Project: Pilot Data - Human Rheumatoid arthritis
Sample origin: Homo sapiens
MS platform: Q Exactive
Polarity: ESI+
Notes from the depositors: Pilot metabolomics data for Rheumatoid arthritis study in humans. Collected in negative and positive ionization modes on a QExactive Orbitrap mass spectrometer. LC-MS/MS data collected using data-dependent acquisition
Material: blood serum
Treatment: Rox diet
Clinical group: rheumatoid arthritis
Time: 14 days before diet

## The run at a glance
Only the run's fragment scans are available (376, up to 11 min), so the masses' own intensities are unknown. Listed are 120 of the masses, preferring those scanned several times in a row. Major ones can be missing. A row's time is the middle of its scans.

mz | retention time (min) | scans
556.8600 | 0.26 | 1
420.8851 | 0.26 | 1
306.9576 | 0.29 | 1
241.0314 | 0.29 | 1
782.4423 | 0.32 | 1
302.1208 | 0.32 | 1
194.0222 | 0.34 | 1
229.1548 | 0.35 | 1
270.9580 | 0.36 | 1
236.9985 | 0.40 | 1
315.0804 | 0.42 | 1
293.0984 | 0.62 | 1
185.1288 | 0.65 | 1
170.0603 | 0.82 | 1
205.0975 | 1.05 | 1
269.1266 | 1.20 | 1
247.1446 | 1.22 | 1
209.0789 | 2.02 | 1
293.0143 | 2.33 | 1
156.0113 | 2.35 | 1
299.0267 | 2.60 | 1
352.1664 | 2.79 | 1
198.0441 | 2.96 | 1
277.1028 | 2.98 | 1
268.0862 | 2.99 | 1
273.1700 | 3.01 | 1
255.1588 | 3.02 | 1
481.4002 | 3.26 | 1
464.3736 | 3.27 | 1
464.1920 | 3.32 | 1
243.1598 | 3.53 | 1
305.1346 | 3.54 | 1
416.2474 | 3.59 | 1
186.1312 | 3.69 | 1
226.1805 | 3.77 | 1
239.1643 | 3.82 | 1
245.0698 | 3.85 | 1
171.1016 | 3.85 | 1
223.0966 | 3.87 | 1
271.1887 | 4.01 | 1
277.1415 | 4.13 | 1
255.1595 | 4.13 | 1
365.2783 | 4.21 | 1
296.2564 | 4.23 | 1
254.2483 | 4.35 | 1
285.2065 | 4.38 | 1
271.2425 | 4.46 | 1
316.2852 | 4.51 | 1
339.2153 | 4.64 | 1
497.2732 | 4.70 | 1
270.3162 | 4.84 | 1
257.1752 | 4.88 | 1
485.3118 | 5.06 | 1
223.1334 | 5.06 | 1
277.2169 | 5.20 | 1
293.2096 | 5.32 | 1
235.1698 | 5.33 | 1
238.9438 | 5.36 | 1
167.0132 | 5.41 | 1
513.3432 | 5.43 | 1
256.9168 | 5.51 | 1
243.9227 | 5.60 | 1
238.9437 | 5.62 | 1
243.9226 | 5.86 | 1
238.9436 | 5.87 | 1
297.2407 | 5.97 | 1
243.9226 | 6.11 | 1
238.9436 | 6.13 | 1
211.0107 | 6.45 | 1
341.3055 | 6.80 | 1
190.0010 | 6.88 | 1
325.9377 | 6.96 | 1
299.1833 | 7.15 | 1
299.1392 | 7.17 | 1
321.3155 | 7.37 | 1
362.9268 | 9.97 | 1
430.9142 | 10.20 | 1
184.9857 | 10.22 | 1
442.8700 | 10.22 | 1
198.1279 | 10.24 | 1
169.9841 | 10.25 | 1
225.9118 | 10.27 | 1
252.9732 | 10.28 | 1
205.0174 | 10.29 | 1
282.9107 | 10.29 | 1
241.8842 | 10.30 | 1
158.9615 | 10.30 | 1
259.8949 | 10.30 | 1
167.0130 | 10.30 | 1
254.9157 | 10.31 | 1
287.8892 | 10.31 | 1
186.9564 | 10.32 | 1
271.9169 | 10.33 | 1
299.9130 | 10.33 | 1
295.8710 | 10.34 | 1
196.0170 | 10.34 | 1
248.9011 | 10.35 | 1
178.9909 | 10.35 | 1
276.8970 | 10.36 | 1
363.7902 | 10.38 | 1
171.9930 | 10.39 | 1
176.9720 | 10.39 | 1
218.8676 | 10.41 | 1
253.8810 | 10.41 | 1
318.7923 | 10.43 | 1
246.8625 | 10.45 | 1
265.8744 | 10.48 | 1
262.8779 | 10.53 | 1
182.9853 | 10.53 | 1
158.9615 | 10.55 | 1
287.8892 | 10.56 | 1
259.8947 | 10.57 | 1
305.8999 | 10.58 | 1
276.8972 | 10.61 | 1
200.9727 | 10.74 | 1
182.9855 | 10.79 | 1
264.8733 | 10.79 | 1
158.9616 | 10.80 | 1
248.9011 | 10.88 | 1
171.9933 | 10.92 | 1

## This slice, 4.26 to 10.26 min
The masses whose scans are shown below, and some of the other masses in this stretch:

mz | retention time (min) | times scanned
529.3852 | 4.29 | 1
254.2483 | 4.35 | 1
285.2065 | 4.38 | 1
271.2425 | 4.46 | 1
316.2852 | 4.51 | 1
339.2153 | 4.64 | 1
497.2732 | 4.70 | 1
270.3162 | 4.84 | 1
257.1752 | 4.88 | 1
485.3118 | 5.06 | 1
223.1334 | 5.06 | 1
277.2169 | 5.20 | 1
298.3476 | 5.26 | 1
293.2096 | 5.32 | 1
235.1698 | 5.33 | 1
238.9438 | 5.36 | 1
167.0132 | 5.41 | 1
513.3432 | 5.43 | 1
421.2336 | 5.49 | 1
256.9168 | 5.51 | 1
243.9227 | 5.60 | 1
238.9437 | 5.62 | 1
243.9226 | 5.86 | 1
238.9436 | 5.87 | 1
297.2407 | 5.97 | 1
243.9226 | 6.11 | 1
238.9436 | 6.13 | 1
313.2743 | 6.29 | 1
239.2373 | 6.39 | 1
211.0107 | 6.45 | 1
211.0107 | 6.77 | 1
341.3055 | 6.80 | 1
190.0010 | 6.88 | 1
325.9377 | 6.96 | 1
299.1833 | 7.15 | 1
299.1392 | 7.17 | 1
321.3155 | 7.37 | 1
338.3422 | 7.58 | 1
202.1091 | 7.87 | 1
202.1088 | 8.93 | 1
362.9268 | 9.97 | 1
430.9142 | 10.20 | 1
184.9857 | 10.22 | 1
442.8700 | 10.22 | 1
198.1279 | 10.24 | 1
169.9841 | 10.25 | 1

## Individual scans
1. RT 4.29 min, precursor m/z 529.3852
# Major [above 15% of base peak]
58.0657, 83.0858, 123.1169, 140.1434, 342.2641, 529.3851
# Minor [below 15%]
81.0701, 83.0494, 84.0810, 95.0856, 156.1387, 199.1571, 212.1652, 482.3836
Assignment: Ion C28H53N2O7+, likely [M+H]+ of C28H52N2O7; structure open.
Annotated peaks:
- 58.0657 C3H8N+
- 81.0701 C6H9+
- 83.0858 C6H11+
- 84.0810 C5H10N+
- 123.1169 C9H15+
- 140.1434 C9H18N+
- 342.2641 C19H36NO4+ loss of C9H17NO3
- 529.3851 C28H53N2O7+ precursor

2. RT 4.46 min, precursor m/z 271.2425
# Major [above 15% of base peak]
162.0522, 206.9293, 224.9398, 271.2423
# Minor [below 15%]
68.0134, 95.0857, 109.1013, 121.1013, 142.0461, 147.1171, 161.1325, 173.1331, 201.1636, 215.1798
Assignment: Composition C20H31+; not identified further.
Annotated peaks:
- 95.0857 C7H11+ loss of C13H20
- 109.1013 C8H13+ loss of C12H18
- 121.1013 C9H13+ loss of C11H18
- 147.1171 C11H15+ loss of C9H16
- 161.1325 C12H17+ loss of C8H14
- 173.1331 C13H17+ loss of C7H14
- 201.1636 C15H21+ loss of C5H10
- 215.1798 C16H23+ loss of C4H8
- 271.2423 C20H31+ precursor

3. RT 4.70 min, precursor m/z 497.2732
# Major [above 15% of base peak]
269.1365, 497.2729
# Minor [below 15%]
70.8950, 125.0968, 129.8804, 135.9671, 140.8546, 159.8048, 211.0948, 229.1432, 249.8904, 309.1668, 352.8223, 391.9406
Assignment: Formula candidates: C24H42NaO9+ 0.33. Small ions: 125.0968 C8H13O+.

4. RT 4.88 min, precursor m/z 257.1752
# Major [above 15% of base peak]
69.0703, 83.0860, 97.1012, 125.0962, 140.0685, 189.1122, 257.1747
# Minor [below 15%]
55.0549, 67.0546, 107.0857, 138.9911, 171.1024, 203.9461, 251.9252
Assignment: Ion C14H25O4+, likely [M+H]+ of C14H24O4; structure open.
Chance of each structure for C14H24O4 [M+H]+:
- 0.30 1,7-dioxacyclohexadecane-8,16-dione, O=C1CCCCCCCC(=O)OCCCCCO1
- 0.24 3,3-dimethyl-1,5-dioxacyclotetradecane-6,14-dione, CC1(C)COC(=O)CCCCCCCC(=O)OC1
- 0.46 not listed
Annotated peaks:
- 55.0549 C4H7+
- 67.0546 C5H7+ loss of C9H18O4
- 69.0703 C5H9+ loss of C9H16O4
- 83.0860 C6H11+ loss of C8H14O4
- 97.1012 C7H13+ loss of C7H12O4
- 107.0857 C8H11+ loss of C6H14O4
- 125.0962 C8H13O+ loss of C6H12O3
- 171.1024 C9H15O3+ loss of C5H10O
- 189.1122 C9H17O4+ loss of C5H8
- 257.1747 C14H25O4+ precursor

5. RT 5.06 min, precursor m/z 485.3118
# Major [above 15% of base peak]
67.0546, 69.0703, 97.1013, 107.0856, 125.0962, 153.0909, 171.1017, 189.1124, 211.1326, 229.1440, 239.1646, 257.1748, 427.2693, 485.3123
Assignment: Tentative composition C26H45O8+.
Annotated peaks:
- 67.0546 C5H7+
- 69.0703 C5H9+
- 97.1013 C7H13+
- 107.0856 C8H11+
- 125.0962 C8H13O+
- 153.0909 C9H13O2+
- 171.1017 C9H15O3+
- 189.1124 C9H17O4+
- 211.1326 C12H19O3+
- 229.1440 C12H21O4+
- 239.1646 C14H23O3+
- 257.1748 C14H25O4+
- 427.2693 C23H39O7+ loss of C3H6O
- 485.3123 C26H45O8+ precursor

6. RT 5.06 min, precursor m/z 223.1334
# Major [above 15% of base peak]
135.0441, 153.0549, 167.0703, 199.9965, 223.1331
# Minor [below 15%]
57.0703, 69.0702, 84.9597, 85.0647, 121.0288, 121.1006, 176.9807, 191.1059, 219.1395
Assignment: Composition C13H19O3+; not identified further.
Annotated peaks:
- 57.0703 C4H9+ loss of C9H10O3
- 69.0702 C5H9+ loss of C8H10O3
- 85.0647 C5H9O+ loss of C8H10O2
- 121.0288 C7H5O2+ loss of C6H14O
- 121.1006 C9H13+ loss of C4H6O3
- 135.0441 C8H7O2+ loss of C5H12O
- 153.0549 C8H9O3+ loss of C5H10
- 167.0703 C9H11O3+ loss of C4H8
- 191.1059 C12H15O2+ loss of CH4O
- 223.1331 C13H19O3+ precursor

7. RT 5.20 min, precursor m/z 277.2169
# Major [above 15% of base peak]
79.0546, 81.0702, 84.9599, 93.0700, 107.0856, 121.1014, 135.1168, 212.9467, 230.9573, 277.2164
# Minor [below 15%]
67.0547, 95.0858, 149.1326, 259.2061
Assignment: Composition C18H29O2+; not identified further. Likely class: Fatty Acyls.
Annotated peaks:
- 67.0547 C5H7+
- 79.0546 C6H7+ loss of C12H22O2
- 81.0702 C6H9+ loss of C12H20O2
- 93.0700 C7H9+ loss of C11H20O2
- 95.0858 C7H11+ loss of C11H18O2
- 107.0856 C8H11+ loss of C10H18O2
- 121.1014 C9H13+ loss of C9H16O2
- 135.1168 C10H15+ loss of C8H14O2
- 149.1326 C11H17+ loss of C7H12O2
- 259.2061 C18H27O+ loss of H2O
- 277.2164 C18H29O2+ precursor

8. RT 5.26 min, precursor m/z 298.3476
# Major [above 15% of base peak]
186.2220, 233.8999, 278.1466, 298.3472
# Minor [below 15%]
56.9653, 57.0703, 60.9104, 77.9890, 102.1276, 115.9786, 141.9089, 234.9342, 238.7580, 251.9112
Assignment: Tentative composition C20H44N+.

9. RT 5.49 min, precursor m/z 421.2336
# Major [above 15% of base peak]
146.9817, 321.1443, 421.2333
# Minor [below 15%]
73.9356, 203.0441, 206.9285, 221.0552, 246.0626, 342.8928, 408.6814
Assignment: Ion C18H39NaO7P+, likely [M+Na]+ of C18H39O7P; structure open. Likely class: Organic phosphoric acids and derivatives.
Chance of each structure for C18H39O7P [M+Na]+:
- 0.17 Tri(butoxyethyl)phosphate, CCCCOCCOP(=O)(OCCOCCCC)OCCOCCCC
- 0.83 not listed
Annotated peaks:
- 146.9817 C2H5NaO4P+
- 203.0441 C6H13NaO4P+
- 221.0552 C6H15NaO5P+
- 321.1443 C12H27NaO6P+ loss of C6H12O
- 421.2333 C18H39NaO7P+ precursor

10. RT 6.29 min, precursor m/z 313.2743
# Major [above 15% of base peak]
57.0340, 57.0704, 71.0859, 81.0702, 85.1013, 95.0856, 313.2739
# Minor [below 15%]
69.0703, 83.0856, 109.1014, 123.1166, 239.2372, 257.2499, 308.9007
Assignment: Probably MG 16:0, C19H38O4, as [M+H-H2O]+.
Annotated peaks:
- 57.0340 C3H5O+
- 57.0704 C4H9+
- 69.0703 C5H9+
- 71.0859 C5H11+
- 81.0702 C6H9+
- 83.0856 C6H11+
- 85.1013 C6H13+
- 95.0856 C7H11+
- 109.1014 C8H13+
- 123.1166 C9H15+ loss of C10H22O3
- 239.2372 C16H31O+ loss of C3H6O2
- 313.2739 C19H37O3+ precursor

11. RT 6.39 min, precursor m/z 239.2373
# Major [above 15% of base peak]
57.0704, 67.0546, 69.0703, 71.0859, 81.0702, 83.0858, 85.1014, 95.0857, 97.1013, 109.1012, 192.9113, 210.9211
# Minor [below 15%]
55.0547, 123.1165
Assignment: Composition C16H31O+; not identified further. Likely class: Fatty Acyls.
Annotated peaks:
- 55.0547 C4H7+ loss of C12H24O
- 57.0704 C4H9+ loss of C12H22O
- 67.0546 C5H7+ loss of C11H24O
- 69.0703 C5H9+ loss of C11H22O
- 71.0859 C5H11+ loss of C11H20O
- 81.0702 C6H9+ loss of C10H22O
- 83.0858 C6H11+ loss of C10H20O
- 85.1014 C6H13+ loss of C10H18O
- 95.0857 C7H11+ loss of C9H20O
- 97.1013 C7H13+ loss of C9H18O
- 109.1012 C8H13+ loss of C8H18O
- 123.1165 C9H15+ loss of C7H16O

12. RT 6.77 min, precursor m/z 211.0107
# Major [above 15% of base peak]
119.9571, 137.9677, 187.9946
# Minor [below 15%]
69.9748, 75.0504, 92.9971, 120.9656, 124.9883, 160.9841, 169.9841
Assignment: Likely inorganic or metal-containing ion.

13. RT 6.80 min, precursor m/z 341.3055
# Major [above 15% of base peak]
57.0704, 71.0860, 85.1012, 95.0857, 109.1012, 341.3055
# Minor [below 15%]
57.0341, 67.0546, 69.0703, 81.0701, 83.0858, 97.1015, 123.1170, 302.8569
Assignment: Composition C21H41O3+; not identified further. Likely class: Glycerolipids.
Annotated peaks:
- 57.0341 C3H5O+
- 57.0704 C4H9+
- 67.0546 C5H7+
- 69.0703 C5H9+
- 71.0860 C5H11+
- 81.0701 C6H9+
- 83.0858 C6H11+
- 85.1012 C6H13+
- 95.0857 C7H11+
- 97.1015 C7H13+
- 109.1012 C8H13+
- 123.1170 C9H15+
- 341.3055 C21H41O3+ precursor

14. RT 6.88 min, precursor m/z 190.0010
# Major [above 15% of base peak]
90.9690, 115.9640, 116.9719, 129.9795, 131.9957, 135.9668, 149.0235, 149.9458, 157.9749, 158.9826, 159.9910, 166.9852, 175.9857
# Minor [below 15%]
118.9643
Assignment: Likely inorganic or metal-containing ion. A better scan would help confirm this.

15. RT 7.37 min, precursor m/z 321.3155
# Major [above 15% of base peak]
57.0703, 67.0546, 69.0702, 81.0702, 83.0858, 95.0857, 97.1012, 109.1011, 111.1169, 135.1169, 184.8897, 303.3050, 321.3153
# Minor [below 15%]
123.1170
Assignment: Composition C22H41O+; not identified further. Likely class: Fatty Acyls.
Annotated peaks:
- 57.0703 C4H9+
- 67.0546 C5H7+
- 69.0702 C5H9+
- 81.0702 C6H9+
- 83.0858 C6H11+
- 95.0857 C7H11+
- 97.1012 C7H13+
- 109.1011 C8H13+
- 111.1169 C8H15+
- 123.1170 C9H15+ loss of C13H26O
- 135.1169 C10H15+ loss of C12H26O
- 303.3050 C22H39+ loss of H2O
- 321.3153 C22H41O+ precursor

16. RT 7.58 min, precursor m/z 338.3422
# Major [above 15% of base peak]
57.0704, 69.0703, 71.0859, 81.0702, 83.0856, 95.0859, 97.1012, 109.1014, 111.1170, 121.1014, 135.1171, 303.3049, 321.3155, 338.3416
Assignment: Ion C22H44NO+, likely [M+H]+ of C22H43NO; structure open.
Annotated peaks:
- 57.0704 C4H9+
- 69.0703 C5H9+
- 71.0859 C5H11+
- 81.0702 C6H9+
- 83.0856 C6H11+
- 95.0859 C7H11+
- 97.1012 C7H13+
- 109.1014 C8H13+
- 111.1170 C8H15+
- 121.1014 C9H13+
- 135.1171 C10H15+
- 303.3049 C22H39+ loss of H2O + NH3
- 321.3155 C22H41O+ loss of NH3
- 338.3416 C22H44NO+ precursor

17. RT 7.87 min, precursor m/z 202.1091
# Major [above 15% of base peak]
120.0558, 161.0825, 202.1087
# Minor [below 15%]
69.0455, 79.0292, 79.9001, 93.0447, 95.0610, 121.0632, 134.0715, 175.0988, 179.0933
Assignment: Composition C10H12N5+; not identified further.
Annotated peaks:
- 79.0292 C4H3N2+ loss of C6H9N3
- 93.0447 C5H5N2+ loss of C5H7N3
- 120.0558 C6H6N3+ loss of C4H6N2
- 134.0715 C7H8N3+ loss of C3H4N2
- 161.0825 C8H9N4+ loss of C2H3N
- 175.0988 C9H11N4+ loss of HCN
- 202.1087 C10H12N5+ precursor

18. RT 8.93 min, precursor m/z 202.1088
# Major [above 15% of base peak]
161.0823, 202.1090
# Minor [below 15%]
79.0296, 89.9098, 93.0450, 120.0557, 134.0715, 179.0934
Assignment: Composition C10H12N5+; not identified further.
Annotated peaks:
- 79.0296 C4H3N2+ loss of C6H9N3
- 93.0450 C5H5N2+ loss of C5H7N3
- 120.0557 C6H6N3+ loss of C4H6N2
- 134.0715 C7H8N3+ loss of C3H4N2
- 161.0823 C8H9N4+ loss of C2H3N
- 202.1090 C10H12N5+ precursor

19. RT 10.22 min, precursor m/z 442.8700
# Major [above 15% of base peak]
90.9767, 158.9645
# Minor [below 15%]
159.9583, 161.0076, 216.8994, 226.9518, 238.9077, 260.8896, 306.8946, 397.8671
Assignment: Likely inorganic or metal-containing ion.

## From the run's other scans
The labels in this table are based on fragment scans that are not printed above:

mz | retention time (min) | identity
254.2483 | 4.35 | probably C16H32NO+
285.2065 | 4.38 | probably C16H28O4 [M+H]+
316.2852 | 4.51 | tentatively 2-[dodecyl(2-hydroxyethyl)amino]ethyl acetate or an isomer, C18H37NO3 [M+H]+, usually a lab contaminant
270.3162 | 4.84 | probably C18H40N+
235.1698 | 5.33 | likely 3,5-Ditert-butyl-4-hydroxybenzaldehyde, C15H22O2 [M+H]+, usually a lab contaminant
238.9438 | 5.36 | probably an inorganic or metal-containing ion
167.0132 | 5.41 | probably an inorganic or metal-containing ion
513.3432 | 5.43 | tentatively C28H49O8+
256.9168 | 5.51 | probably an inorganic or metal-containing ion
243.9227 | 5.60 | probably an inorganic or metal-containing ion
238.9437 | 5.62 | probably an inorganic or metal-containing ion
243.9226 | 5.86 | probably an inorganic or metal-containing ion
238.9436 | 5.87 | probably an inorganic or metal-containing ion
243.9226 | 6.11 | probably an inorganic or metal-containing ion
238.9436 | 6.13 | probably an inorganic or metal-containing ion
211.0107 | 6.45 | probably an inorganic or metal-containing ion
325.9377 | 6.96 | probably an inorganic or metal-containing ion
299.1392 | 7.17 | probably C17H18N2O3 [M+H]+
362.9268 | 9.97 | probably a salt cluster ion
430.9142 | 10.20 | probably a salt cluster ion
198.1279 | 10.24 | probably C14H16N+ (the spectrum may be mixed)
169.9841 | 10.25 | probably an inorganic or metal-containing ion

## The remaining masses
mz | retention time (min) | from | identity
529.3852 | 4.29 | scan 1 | probably C28H52N2O7 [M+H]+
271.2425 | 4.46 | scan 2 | C20H31+
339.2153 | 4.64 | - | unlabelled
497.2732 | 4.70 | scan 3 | unlabelled
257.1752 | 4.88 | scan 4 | probably C14H24O4 [M+H]+
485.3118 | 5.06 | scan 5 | tentatively C26H45O8+
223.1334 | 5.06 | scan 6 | C13H19O3+
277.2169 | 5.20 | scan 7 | C18H29O2+
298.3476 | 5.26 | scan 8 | tentatively C20H44N+
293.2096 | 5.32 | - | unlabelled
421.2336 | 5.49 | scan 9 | probably C18H39O7P [M+Na]+
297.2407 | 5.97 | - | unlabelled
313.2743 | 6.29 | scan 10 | likely MG 16:0, C19H38O4 [M+H-H2O]+
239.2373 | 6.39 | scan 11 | C16H31O+
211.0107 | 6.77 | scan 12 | probably an inorganic or metal-containing ion
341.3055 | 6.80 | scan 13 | C21H41O3+
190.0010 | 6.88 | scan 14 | probably an inorganic or metal-containing ion
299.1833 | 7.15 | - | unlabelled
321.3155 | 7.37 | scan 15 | C22H41O+
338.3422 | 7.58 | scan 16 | probably C22H43NO [M+H]+
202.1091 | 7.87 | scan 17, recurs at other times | C10H12N5+ (perhaps background, or a peak's tail)
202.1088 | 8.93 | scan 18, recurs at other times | C10H12N5+ (perhaps background, or a peak's tail)
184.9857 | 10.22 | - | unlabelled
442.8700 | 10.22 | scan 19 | probably an inorganic or metal-containing ion